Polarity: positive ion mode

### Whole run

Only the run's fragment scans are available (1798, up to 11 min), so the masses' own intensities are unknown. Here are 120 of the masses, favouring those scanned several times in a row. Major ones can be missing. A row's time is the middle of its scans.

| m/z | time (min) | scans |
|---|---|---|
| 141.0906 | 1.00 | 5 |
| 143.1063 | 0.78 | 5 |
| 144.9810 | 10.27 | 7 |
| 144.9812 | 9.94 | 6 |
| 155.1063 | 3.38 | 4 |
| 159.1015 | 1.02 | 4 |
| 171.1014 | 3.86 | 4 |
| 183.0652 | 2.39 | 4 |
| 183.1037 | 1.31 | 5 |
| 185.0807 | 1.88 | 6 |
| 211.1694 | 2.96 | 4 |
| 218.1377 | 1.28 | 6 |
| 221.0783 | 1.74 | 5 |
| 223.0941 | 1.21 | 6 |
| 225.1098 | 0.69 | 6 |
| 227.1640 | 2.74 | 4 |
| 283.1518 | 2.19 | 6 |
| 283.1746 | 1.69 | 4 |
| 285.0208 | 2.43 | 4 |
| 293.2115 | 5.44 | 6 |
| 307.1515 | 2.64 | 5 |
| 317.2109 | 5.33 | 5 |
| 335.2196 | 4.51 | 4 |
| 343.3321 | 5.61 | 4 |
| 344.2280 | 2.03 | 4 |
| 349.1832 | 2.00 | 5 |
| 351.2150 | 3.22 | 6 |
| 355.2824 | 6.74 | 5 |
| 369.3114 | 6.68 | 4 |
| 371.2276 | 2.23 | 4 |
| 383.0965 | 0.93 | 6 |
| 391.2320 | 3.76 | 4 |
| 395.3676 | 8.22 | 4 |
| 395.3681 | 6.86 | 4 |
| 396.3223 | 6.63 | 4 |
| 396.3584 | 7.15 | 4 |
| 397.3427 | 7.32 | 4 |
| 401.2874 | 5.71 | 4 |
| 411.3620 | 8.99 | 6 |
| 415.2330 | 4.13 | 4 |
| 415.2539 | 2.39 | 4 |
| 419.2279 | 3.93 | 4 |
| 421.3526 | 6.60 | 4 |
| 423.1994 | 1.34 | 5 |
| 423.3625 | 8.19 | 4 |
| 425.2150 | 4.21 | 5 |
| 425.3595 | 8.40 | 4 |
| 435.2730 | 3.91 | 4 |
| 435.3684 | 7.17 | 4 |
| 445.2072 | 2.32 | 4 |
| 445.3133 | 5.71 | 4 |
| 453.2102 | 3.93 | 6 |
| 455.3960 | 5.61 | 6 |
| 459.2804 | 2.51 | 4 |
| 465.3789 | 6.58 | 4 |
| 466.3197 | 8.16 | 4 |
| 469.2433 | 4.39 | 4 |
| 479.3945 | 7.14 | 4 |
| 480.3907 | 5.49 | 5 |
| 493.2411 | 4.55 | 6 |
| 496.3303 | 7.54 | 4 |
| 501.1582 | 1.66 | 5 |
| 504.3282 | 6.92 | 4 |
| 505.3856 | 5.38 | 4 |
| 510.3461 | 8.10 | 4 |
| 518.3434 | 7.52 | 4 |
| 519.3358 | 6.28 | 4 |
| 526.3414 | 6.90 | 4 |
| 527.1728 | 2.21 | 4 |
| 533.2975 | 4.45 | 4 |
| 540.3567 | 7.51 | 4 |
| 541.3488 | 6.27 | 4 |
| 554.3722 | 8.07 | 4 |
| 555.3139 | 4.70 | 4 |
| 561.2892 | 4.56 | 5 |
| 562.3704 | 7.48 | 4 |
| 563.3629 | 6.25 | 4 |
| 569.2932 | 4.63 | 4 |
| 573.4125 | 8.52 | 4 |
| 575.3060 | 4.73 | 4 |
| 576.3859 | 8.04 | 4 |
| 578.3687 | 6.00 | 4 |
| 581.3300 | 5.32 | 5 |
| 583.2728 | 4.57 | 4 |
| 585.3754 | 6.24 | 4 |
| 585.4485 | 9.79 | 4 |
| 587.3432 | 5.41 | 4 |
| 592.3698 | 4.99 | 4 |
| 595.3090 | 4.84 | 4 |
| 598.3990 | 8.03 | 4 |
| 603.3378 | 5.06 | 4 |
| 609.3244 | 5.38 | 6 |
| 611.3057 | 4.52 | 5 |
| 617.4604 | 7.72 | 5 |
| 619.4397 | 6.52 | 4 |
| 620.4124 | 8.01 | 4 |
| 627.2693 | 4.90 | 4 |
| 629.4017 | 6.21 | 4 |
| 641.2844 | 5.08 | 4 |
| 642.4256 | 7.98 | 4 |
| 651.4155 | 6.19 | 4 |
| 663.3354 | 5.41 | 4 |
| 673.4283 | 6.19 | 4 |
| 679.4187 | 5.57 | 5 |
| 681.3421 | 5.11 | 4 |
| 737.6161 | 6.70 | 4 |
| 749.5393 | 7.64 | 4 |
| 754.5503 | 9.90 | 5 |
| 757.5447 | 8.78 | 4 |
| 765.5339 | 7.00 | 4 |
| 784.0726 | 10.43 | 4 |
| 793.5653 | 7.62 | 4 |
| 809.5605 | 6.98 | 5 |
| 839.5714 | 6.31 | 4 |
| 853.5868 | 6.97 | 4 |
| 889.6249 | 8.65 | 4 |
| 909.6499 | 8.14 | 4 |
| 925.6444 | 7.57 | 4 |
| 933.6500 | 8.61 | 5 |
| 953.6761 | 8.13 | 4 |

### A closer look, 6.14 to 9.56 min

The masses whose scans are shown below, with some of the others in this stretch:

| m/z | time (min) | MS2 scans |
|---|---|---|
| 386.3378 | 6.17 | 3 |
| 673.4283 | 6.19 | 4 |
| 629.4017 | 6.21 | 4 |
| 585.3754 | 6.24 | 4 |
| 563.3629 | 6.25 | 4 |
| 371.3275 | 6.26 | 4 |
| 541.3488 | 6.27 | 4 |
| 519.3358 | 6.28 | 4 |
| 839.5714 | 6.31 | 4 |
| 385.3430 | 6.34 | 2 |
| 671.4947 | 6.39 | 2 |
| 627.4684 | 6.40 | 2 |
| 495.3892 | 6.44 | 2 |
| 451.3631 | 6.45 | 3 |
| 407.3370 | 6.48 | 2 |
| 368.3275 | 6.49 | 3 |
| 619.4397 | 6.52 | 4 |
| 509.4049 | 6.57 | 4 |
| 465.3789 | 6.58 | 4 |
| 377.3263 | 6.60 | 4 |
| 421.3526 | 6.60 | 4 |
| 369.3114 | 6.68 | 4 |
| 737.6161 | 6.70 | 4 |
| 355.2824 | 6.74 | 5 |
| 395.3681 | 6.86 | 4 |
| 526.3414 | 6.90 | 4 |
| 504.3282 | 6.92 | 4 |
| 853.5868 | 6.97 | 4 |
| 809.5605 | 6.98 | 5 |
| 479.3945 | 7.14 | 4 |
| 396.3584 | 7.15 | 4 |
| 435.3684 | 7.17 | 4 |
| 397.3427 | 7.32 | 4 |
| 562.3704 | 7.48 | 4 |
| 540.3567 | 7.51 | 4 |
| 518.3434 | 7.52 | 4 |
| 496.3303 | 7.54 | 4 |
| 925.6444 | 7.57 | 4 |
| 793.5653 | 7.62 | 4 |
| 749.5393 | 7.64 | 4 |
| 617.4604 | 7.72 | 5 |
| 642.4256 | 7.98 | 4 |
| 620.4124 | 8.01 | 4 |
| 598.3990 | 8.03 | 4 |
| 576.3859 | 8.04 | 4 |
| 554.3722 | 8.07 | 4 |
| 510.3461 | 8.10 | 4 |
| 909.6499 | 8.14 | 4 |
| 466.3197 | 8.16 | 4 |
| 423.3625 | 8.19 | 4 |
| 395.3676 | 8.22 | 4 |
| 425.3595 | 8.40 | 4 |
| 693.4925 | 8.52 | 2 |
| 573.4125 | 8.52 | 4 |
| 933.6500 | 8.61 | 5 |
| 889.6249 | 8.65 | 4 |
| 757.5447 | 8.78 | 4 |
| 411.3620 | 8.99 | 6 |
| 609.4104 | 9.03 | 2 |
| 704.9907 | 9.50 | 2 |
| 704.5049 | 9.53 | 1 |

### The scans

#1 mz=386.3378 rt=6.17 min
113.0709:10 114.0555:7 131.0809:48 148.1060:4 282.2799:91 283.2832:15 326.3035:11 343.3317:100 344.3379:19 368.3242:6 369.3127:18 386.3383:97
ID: Ion C21H44N3O3+, likely [M+H]+ of C21H43N3O3; structure open.
Possible structures for C21H43N3O3 [M+H]+ (probability): 21% CCCCCCCCCCCCCCCC(=O)NCCN(CCO)C(N)=O (in silico); 79% something else
Fragment ions: m/z 113.0709 C5H9N2O+; m/z 114.0555 C5H8NO2+; m/z 131.0809 C5H11N2O2+; m/z 282.2799 C18H36NO+; m/z 326.3035 C20H40NO2+; m/z 343.3317 C20H43N2O2+; m/z 386.3383 precursor

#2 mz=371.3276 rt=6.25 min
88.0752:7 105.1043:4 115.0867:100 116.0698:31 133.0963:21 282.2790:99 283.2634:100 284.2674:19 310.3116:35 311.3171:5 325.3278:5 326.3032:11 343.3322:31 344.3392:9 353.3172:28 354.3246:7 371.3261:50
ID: Composition C21H43N2O3+; not identified further.
Fragment ions: m/z 88.0752 C4H10NO+; m/z 115.0867 C5H11N2O+; m/z 116.0698 C5H10NO2+; m/z 133.0963 C5H13N2O2+; m/z 282.2790 C18H36NO+; m/z 283.2634 C18H35O2+; m/z 343.3322 C20H43N2O2+; m/z 353.3172 C21H41N2O2+; m/z 371.3261 precursor

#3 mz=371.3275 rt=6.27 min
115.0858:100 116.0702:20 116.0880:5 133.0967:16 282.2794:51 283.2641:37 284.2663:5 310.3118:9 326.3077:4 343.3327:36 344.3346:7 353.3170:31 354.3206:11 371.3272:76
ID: Composition C21H43N2O3+; not identified further.
Fragment ions: m/z 115.0858 C5H11N2O+; m/z 116.0702 C5H10NO2+; m/z 133.0967 C5H13N2O2+; m/z 282.2794 C18H36NO+; m/z 343.3327 C20H43N2O2+; m/z 353.3170 C21H41N2O2+; m/z 371.3272 precursor

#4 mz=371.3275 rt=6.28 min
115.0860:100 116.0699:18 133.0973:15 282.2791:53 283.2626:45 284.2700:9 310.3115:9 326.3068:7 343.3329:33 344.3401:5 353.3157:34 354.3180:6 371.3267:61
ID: Composition C21H43N2O3+; not identified further.
Fragment ions: m/z 115.0860 C5H11N2O+; m/z 116.0699 C5H10NO2+; m/z 133.0973 C5H13N2O2+; m/z 282.2791 C18H36NO+; m/z 283.2626 C18H35O2+; m/z 343.3329 C20H43N2O2+; m/z 353.3157 C21H41N2O2+; m/z 371.3267 precursor

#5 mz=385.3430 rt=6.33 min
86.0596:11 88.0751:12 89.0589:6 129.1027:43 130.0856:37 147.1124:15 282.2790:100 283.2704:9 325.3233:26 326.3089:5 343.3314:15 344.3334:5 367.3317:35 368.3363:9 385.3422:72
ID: Ion C22H45N2O3+, likely [M+H]+ of C22H44N2O3; structure open. Class: Carboxylic acids and derivatives.
Possible structures for C22H44N2O3 [M+H]+ (probability): 16% CCCCCCCCCCCCCCCC(=O)NCCN(CCO)C(C)=O (in silico); 84% something else
Fragment ions: m/z 86.0596 C4H8NO+; m/z 88.0751 C4H10NO+; m/z 129.1027 C6H13N2O+; m/z 130.0856 C6H12NO2+; m/z 147.1124 C6H15N2O2+; m/z 282.2790 C18H36NO+; m/z 343.3314 C20H43N2O2+; m/z 367.3317 C22H43N2O2+; m/z 385.3422 precursor

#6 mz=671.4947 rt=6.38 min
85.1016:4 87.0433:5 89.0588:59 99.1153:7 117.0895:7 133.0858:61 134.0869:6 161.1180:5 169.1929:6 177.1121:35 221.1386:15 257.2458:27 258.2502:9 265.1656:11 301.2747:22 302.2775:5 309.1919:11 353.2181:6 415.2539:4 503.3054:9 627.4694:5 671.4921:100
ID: Ion C34H71O12+, likely [M+H]+ of C34H70O12; structure open. Class: Organooxygen compounds.
Possible structures for C34H70O12 [M+H]+ (probability): 45% CCCCCCCCCCCCOCCOCCOCCOCCOCCOCCOCCOCCOCCOCCOCCO; 55% something else
Fragment ions: m/z 85.1016 C6H13+; m/z 87.0433 C4H7O2+; m/z 89.0588 C4H9O2+; m/z 133.0858 C6H13O3+; m/z 177.1121 C8H17O4+; m/z 221.1386 C10H21O5+; m/z 415.2539 C18H39O10+; m/z 503.3054 C22H47O12+; m/z 627.4694 C32H67O11+; m/z 671.4921 precursor

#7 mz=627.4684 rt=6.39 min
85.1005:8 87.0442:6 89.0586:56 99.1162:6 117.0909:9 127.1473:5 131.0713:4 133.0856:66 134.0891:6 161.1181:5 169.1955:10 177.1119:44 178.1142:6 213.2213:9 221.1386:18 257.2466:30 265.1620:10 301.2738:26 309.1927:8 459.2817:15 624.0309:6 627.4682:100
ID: Ion C32H67O11+, likely [M+H]+ of C32H66O11; structure open. Class: Organooxygen compounds.
Possible structures for C32H66O11 [M+H]+ (probability): 46% CCCCCCCCCCCCOCCOCCOCCOCCOCCOCCOCCOCCOCCOCCO; 54% something else
Fragment ions: m/z 85.1005 C6H13+; m/z 87.0442 C4H7O2+; m/z 89.0586 C4H9O2+; m/z 99.1162 C7H15+; m/z 117.0909 C6H13O2+; m/z 127.1473 C9H19+; m/z 133.0856 C6H13O3+; m/z 169.1955 C12H25+; m/z 177.1119 C8H17O4+; m/z 213.2213 C14H29O+; m/z 221.1386 C10H21O5+; m/z 257.2466 C16H33O2+; m/z 301.2738 C18H37O3+; m/z 627.4682 precursor

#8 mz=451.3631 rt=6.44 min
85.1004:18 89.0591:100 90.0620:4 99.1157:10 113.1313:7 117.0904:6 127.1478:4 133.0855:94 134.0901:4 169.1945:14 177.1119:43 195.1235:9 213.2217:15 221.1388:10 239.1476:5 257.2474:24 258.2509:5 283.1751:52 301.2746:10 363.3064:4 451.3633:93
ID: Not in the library, but it fragments like Laureth-5 (CCCCCCCCCCCCOCCOCCOCCOCCOCCO) offset by +44.0262 = +C2H4O. That gives C24H50O7 ([M+H]+). The link is tentative.
Fragment ions: m/z 85.1004 C6H13+; m/z 99.1157 C7H15+; m/z 113.1313 C8H17+; m/z 117.0904 C6H13O2+; m/z 127.1478 C9H19+; m/z 169.1945 C12H25+; m/z 213.2217 C14H29O+; m/z 239.1476 C10H23O6+; m/z 283.1751 C12H27O7+; m/z 451.3633 precursor

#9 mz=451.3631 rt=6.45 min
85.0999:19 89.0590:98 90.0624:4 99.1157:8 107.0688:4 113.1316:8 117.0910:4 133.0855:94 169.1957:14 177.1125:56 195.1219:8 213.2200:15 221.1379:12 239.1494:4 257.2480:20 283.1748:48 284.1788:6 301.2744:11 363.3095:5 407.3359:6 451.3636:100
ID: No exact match. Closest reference: Laureth-5, CCCCCCCCCCCCOCCOCCOCCOCCOCCO ([M+H]+ 407.3367), shifted by +44.0262 (+C2H4O). So [M+H]+ of C24H50O7. The formula is firmer than the structure.
Fragment ions: m/z 99.1157 C7H15+; m/z 113.1316 C8H17+; m/z 117.0910 C6H13O2+; m/z 169.1957 C12H25+; m/z 195.1219 C8H19O5+; m/z 213.2200 C14H29O+; m/z 239.1494 C10H23O6+; m/z 283.1748 C12H27O7+; m/z 407.3359 C22H47O6+; m/z 451.3636 precursor

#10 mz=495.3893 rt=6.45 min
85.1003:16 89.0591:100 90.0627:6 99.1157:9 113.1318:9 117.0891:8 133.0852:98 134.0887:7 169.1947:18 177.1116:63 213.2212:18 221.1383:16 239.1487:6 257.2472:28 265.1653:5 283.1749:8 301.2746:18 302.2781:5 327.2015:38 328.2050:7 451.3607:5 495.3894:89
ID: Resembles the [M+H]+ spectrum of Laureth-5 (CCCCCCCCCCCCOCCOCCOCCOCCOCCO, m/z 407.3367); the precursor differs by +C4H8O2. Ion C26H55O8+, neutral C26H54O8. The link is tentative.
Fragment ions: m/z 85.1003 C6H13+; m/z 89.0591 C4H9O2+; m/z 99.1157 C7H15+; m/z 113.1318 C8H17+; m/z 133.0852 C6H13O3+; m/z 169.1947 C12H25+; m/z 177.1116 C8H17O4+; m/z 221.1383 C10H21O5+; m/z 239.1487 C10H23O6+; m/z 257.2472 C16H33O2+; m/z 265.1653 C12H25O6+; m/z 283.1749 C12H27O7+; m/z 327.2015 C14H31O8+; m/z 495.3894 precursor

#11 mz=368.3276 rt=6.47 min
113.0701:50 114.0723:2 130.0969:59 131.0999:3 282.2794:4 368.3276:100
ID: Ion C21H42N3O2+, likely [M+H]+ of C21H41N3O2; structure open.
Possible structures for C21H41N3O2 [M+H]+ (probability): 24% CCCCCCCCCCCCCCCC(=O)NCCN1CCNC1=O (in silico); 76% something else
Fragment ions: m/z 113.0701 C5H9N2O+; m/z 130.0969 C5H12N3O+; m/z 282.2794 C18H36NO+; m/z 368.3276 precursor

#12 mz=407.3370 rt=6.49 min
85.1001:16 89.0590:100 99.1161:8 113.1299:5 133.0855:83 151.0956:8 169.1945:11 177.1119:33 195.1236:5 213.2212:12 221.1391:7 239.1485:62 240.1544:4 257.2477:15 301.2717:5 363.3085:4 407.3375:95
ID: Putatively Laureth-5 (C22H46O6, [M+H]+): C(COCCOCCCCCCCCCCCC)OCCOCCOCCO Chain, branch and double-bond positions are not determined. Belongs to Organooxygen compounds.
Fragment ions: m/z 85.1001 C6H13+; m/z 99.1161 C7H15+; m/z 151.0956 C6H15O4+; m/z 169.1945 C12H25+; m/z 239.1485 C10H23O6+; m/z 407.3375 precursor

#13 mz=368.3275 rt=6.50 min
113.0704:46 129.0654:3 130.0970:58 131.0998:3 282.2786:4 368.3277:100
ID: Ion C21H42N3O2+, likely [M+H]+ of C21H41N3O2; structure open.
Possible structures for C21H41N3O2 [M+H]+ (probability): 24% CCCCCCCCCCCCCCCC(=O)NCCN1CCNC1=O (in silico); 76% something else
Fragment ions: m/z 113.0704 C5H9N2O+; m/z 129.0654 C5H9N2O2+; m/z 130.0970 C5H12N3O+; m/z 282.2786 C18H36NO+; m/z 368.3277 precursor

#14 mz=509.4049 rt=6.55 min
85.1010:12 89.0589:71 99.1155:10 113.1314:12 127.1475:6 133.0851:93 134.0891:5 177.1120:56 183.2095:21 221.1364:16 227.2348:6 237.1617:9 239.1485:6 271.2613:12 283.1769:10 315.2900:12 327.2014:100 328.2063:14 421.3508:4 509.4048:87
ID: Ion C27H57O8+, likely [M+H]+ of C27H56O8; structure open.
Possible structures for C27H56O8 [M+H]+ (probability): 27% CCCCCCCCCCCCCOCCOCCOCCOCCOCCOCCOCCO; 11% CC(C)CCCCCCCCCCOCCOCCOCCOCCOCCOCCOCCO; 62% something else
Fragment ions: m/z 85.1010 C6H13+; m/z 113.1314 C8H17+; m/z 127.1475 C9H19+; m/z 183.2095 C13H27+; m/z 239.1485 C10H23O6+; m/z 315.2900 C19H39O3+; m/z 327.2014 C14H31O8+; m/z 421.3508 C23H49O6+; m/z 509.4048 precursor

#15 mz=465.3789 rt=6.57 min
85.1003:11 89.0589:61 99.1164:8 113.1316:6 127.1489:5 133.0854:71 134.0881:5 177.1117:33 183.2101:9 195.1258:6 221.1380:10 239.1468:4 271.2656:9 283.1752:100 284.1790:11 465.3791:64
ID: Ion C25H53O7+, likely [M+H]+ of C25H52O7; structure open.
Possible structures for C25H52O7 [M+H]+ (probability): 34% CCCCCCCCCCCCCOCCOCCOCCOCCOCCOCCO; 13% CC(C)CCCCCCCCCCOCCOCCOCCOCCOCCOCCO; 53% something else
Fragment ions: m/z 85.1003 C6H13+; m/z 99.1164 C7H15+; m/z 113.1316 C8H17+; m/z 183.2101 C13H27+; m/z 283.1752 C12H27O7+; m/z 465.3791 precursor

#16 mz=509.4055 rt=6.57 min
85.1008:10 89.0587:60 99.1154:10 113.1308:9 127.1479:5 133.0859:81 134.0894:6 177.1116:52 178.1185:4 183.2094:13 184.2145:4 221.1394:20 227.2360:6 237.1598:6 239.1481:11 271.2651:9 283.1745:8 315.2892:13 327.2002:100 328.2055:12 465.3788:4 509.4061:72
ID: Ion C27H57O8+, likely [M+H]+ of C27H56O8; structure open.
Possible structures for C27H56O8 [M+H]+ (probability): 27% CCCCCCCCCCCCCOCCOCCOCCOCCOCCOCCOCCO; 11% CC(C)CCCCCCCCCCOCCOCCOCCOCCOCCOCCOCCO; 62% something else
Fragment ions: m/z 85.1008 C6H13+; m/z 127.1479 C9H19+; m/z 183.2094 C13H27+; m/z 227.2360 C15H31O+; m/z 239.1481 C10H23O6+; m/z 283.1745 C12H27O7+; m/z 315.2892 C19H39O3+; m/z 327.2002 C14H31O8+; m/z 465.3788 C25H53O7+; m/z 509.4061 precursor

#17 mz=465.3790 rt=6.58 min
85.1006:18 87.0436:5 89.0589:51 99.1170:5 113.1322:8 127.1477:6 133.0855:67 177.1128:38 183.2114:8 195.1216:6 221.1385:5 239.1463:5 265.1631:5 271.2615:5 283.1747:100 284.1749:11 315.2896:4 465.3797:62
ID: Ion C25H53O7+, likely [M+H]+ of C25H52O7; structure open.
Possible structures for C25H52O7 [M+H]+ (probability): 34% CCCCCCCCCCCCCOCCOCCOCCOCCOCCOCCO; 13% CC(C)CCCCCCCCCCOCCOCCOCCOCCOCCOCCO; 53% something else
Fragment ions: m/z 85.1006 C6H13+; m/z 87.0436 C4H7O2+; m/z 99.1170 C7H15+; m/z 113.1322 C8H17+; m/z 127.1477 C9H19+; m/z 183.2114 C13H27+; m/z 195.1216 C8H19O5+; m/z 265.1631 C12H25O6+; m/z 271.2615 C17H35O2+; m/z 283.1747 C12H27O7+; m/z 315.2896 C19H39O3+; m/z 465.3797 precursor

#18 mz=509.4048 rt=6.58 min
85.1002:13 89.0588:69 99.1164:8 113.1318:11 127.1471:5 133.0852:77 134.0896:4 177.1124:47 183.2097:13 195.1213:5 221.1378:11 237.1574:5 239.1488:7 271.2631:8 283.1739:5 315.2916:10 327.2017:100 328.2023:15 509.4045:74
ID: Ion C27H57O8+, likely [M+H]+ of C27H56O8; structure open.
Possible structures for C27H56O8 [M+H]+ (probability): 27% CCCCCCCCCCCCCOCCOCCOCCOCCOCCOCCOCCO; 11% CC(C)CCCCCCCCCCOCCOCCOCCOCCOCCOCCOCCO; 62% something else
Fragment ions: m/z 85.1002 C6H13+; m/z 99.1164 C7H15+; m/z 113.1318 C8H17+; m/z 127.1471 C9H19+; m/z 183.2097 C13H27+; m/z 239.1488 C10H23O6+; m/z 271.2631 C17H35O2+; m/z 283.1739 C12H27O7+; m/z 327.2017 C14H31O8+; m/z 509.4045 precursor

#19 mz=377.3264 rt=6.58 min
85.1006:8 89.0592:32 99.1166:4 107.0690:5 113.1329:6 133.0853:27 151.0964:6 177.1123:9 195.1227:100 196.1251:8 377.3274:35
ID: Composition C21H45O5+; not identified further. Class: Organooxygen compounds.
Fragment ions: m/z 85.1006 C6H13+; m/z 99.1166 C7H15+; m/z 113.1329 C8H17+; m/z 151.0964 C6H15O4+; m/z 195.1227 C8H19O5+; m/z 377.3274 precursor

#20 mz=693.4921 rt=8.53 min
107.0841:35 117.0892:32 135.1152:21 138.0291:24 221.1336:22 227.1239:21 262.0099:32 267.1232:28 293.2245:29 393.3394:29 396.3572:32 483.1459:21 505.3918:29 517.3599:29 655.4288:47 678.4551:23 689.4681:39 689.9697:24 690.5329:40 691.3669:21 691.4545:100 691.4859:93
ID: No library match. No confident formula. By mass alone: 138.0291 C5H4N3O2+.

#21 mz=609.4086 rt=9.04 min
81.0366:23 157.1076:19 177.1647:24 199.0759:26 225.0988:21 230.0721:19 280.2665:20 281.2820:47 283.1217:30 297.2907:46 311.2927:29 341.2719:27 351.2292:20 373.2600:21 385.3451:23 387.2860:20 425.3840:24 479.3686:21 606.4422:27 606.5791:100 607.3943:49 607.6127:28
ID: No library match. No confident formula. By mass alone: 157.1076 C6H13N4O+.

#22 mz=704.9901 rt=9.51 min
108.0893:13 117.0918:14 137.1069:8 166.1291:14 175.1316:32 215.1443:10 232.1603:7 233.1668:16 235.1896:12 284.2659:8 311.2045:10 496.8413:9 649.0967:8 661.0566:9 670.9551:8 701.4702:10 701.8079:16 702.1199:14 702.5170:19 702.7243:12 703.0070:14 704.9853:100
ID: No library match. No confident formula. By mass alone: 137.1069 C8H13N2+.

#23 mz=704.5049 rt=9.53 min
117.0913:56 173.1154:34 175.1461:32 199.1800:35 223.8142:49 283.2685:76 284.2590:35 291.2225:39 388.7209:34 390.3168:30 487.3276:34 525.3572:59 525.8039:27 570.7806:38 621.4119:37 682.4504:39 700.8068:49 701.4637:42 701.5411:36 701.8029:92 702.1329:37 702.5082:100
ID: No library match. No confident formula. By mass alone: 117.0913 C6H13O2+.

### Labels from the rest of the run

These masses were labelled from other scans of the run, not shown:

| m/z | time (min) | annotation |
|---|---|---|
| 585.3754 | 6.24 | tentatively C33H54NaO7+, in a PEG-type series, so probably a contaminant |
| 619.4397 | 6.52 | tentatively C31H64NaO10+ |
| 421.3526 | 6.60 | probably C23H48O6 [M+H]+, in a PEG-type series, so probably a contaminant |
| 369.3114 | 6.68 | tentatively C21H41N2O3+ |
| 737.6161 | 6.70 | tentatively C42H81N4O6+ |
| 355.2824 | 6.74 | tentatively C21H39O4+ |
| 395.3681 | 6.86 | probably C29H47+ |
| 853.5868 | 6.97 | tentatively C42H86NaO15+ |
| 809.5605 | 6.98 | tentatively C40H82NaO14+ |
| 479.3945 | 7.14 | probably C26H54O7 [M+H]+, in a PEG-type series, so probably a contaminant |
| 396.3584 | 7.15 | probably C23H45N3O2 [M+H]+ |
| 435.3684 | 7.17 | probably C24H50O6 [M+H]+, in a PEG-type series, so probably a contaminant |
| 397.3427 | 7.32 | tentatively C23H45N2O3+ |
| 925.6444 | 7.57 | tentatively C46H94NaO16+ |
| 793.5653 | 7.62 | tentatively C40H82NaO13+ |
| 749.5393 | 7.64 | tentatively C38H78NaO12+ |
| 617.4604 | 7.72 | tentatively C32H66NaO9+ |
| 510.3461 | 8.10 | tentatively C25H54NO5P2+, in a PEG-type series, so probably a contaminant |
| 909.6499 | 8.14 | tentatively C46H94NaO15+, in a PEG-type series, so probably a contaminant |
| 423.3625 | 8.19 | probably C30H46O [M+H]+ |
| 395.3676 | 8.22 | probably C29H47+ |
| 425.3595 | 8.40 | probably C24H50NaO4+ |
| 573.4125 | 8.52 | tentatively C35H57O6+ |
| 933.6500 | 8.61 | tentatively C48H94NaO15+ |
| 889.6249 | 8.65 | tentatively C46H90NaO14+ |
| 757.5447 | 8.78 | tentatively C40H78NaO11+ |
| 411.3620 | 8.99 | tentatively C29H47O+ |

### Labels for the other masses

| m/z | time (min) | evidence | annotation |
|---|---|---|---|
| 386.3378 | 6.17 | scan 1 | probably C21H43N3O3 [M+H]+ |
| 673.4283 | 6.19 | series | probably an ethoxylated polymer, in a series with steps of C2H4O |
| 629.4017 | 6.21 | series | probably an ethoxylated polymer, in a series with steps of C2H4O |
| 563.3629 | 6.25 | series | probably an ethoxylated polymer, in a series with steps of C2H4O |
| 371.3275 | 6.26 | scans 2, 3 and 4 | C21H43N2O3+ |
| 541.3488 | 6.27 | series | probably an ethoxylated polymer, in a series with steps of C2H4O |
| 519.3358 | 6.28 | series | probably an ethoxylated polymer, in a series with steps of C2H4O |
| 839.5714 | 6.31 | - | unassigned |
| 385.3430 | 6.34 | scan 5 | probably C22H44N2O3 [M+H]+ |
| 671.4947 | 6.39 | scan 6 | probably C34H70O12 [M+H]+, in a PEG-type series, so probably a contaminant |
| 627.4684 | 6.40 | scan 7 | probably C32H66O11 [M+H]+, in a PEG-type series, so probably a contaminant |
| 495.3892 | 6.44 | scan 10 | probably C26H54O8 [M+H]+, in a PEG-type series, so probably a contaminant |
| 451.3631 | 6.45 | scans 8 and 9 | probably C24H50O7 [M+H]+, in a PEG-type series, so probably a contaminant |
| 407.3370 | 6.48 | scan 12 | putatively Laureth-5 or an isomer, C22H46O6 [M+H]+, usually a lab contaminant |
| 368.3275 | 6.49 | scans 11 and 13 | probably C21H41N3O2 [M+H]+ |
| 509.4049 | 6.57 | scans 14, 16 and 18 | probably C27H56O8 [M+H]+, in a PEG-type series, so probably a contaminant |
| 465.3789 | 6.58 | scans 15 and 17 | probably C25H52O7 [M+H]+, in a PEG-type series, so probably a contaminant |
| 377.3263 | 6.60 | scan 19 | C21H45O5+, in a PEG-type series, so probably a contaminant |
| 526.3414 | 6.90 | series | probably an ethoxylated polymer, in a series with steps of C2H4O |
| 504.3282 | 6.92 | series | probably an ethoxylated polymer, in a series with steps of C2H4O |
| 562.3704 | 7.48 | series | probably an ethoxylated polymer, in a series with steps of C2H4O |
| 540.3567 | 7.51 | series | probably an ethoxylated polymer, in a series with steps of C2H4O |
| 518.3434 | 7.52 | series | probably an ethoxylated polymer, in a series with steps of C2H4O |
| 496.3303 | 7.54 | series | probably an ethoxylated polymer, in a series with steps of C2H4O |
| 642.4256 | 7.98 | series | probably an ethoxylated polymer, in a series with steps of C2H4O |
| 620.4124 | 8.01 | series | probably an ethoxylated polymer, in a series with steps of C2H4O |
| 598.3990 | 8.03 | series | probably an ethoxylated polymer, in a series with steps of C2H4O |
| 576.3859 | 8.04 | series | probably an ethoxylated polymer, in a series with steps of C2H4O |
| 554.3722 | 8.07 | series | probably an ethoxylated polymer, in a series with steps of C2H4O |
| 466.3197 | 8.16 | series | probably an ethoxylated polymer, in a series with steps of C2H4O |
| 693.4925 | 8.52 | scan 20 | unassigned |
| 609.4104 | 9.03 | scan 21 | unassigned |
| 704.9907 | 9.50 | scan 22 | unassigned |
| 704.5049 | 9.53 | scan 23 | unassigned |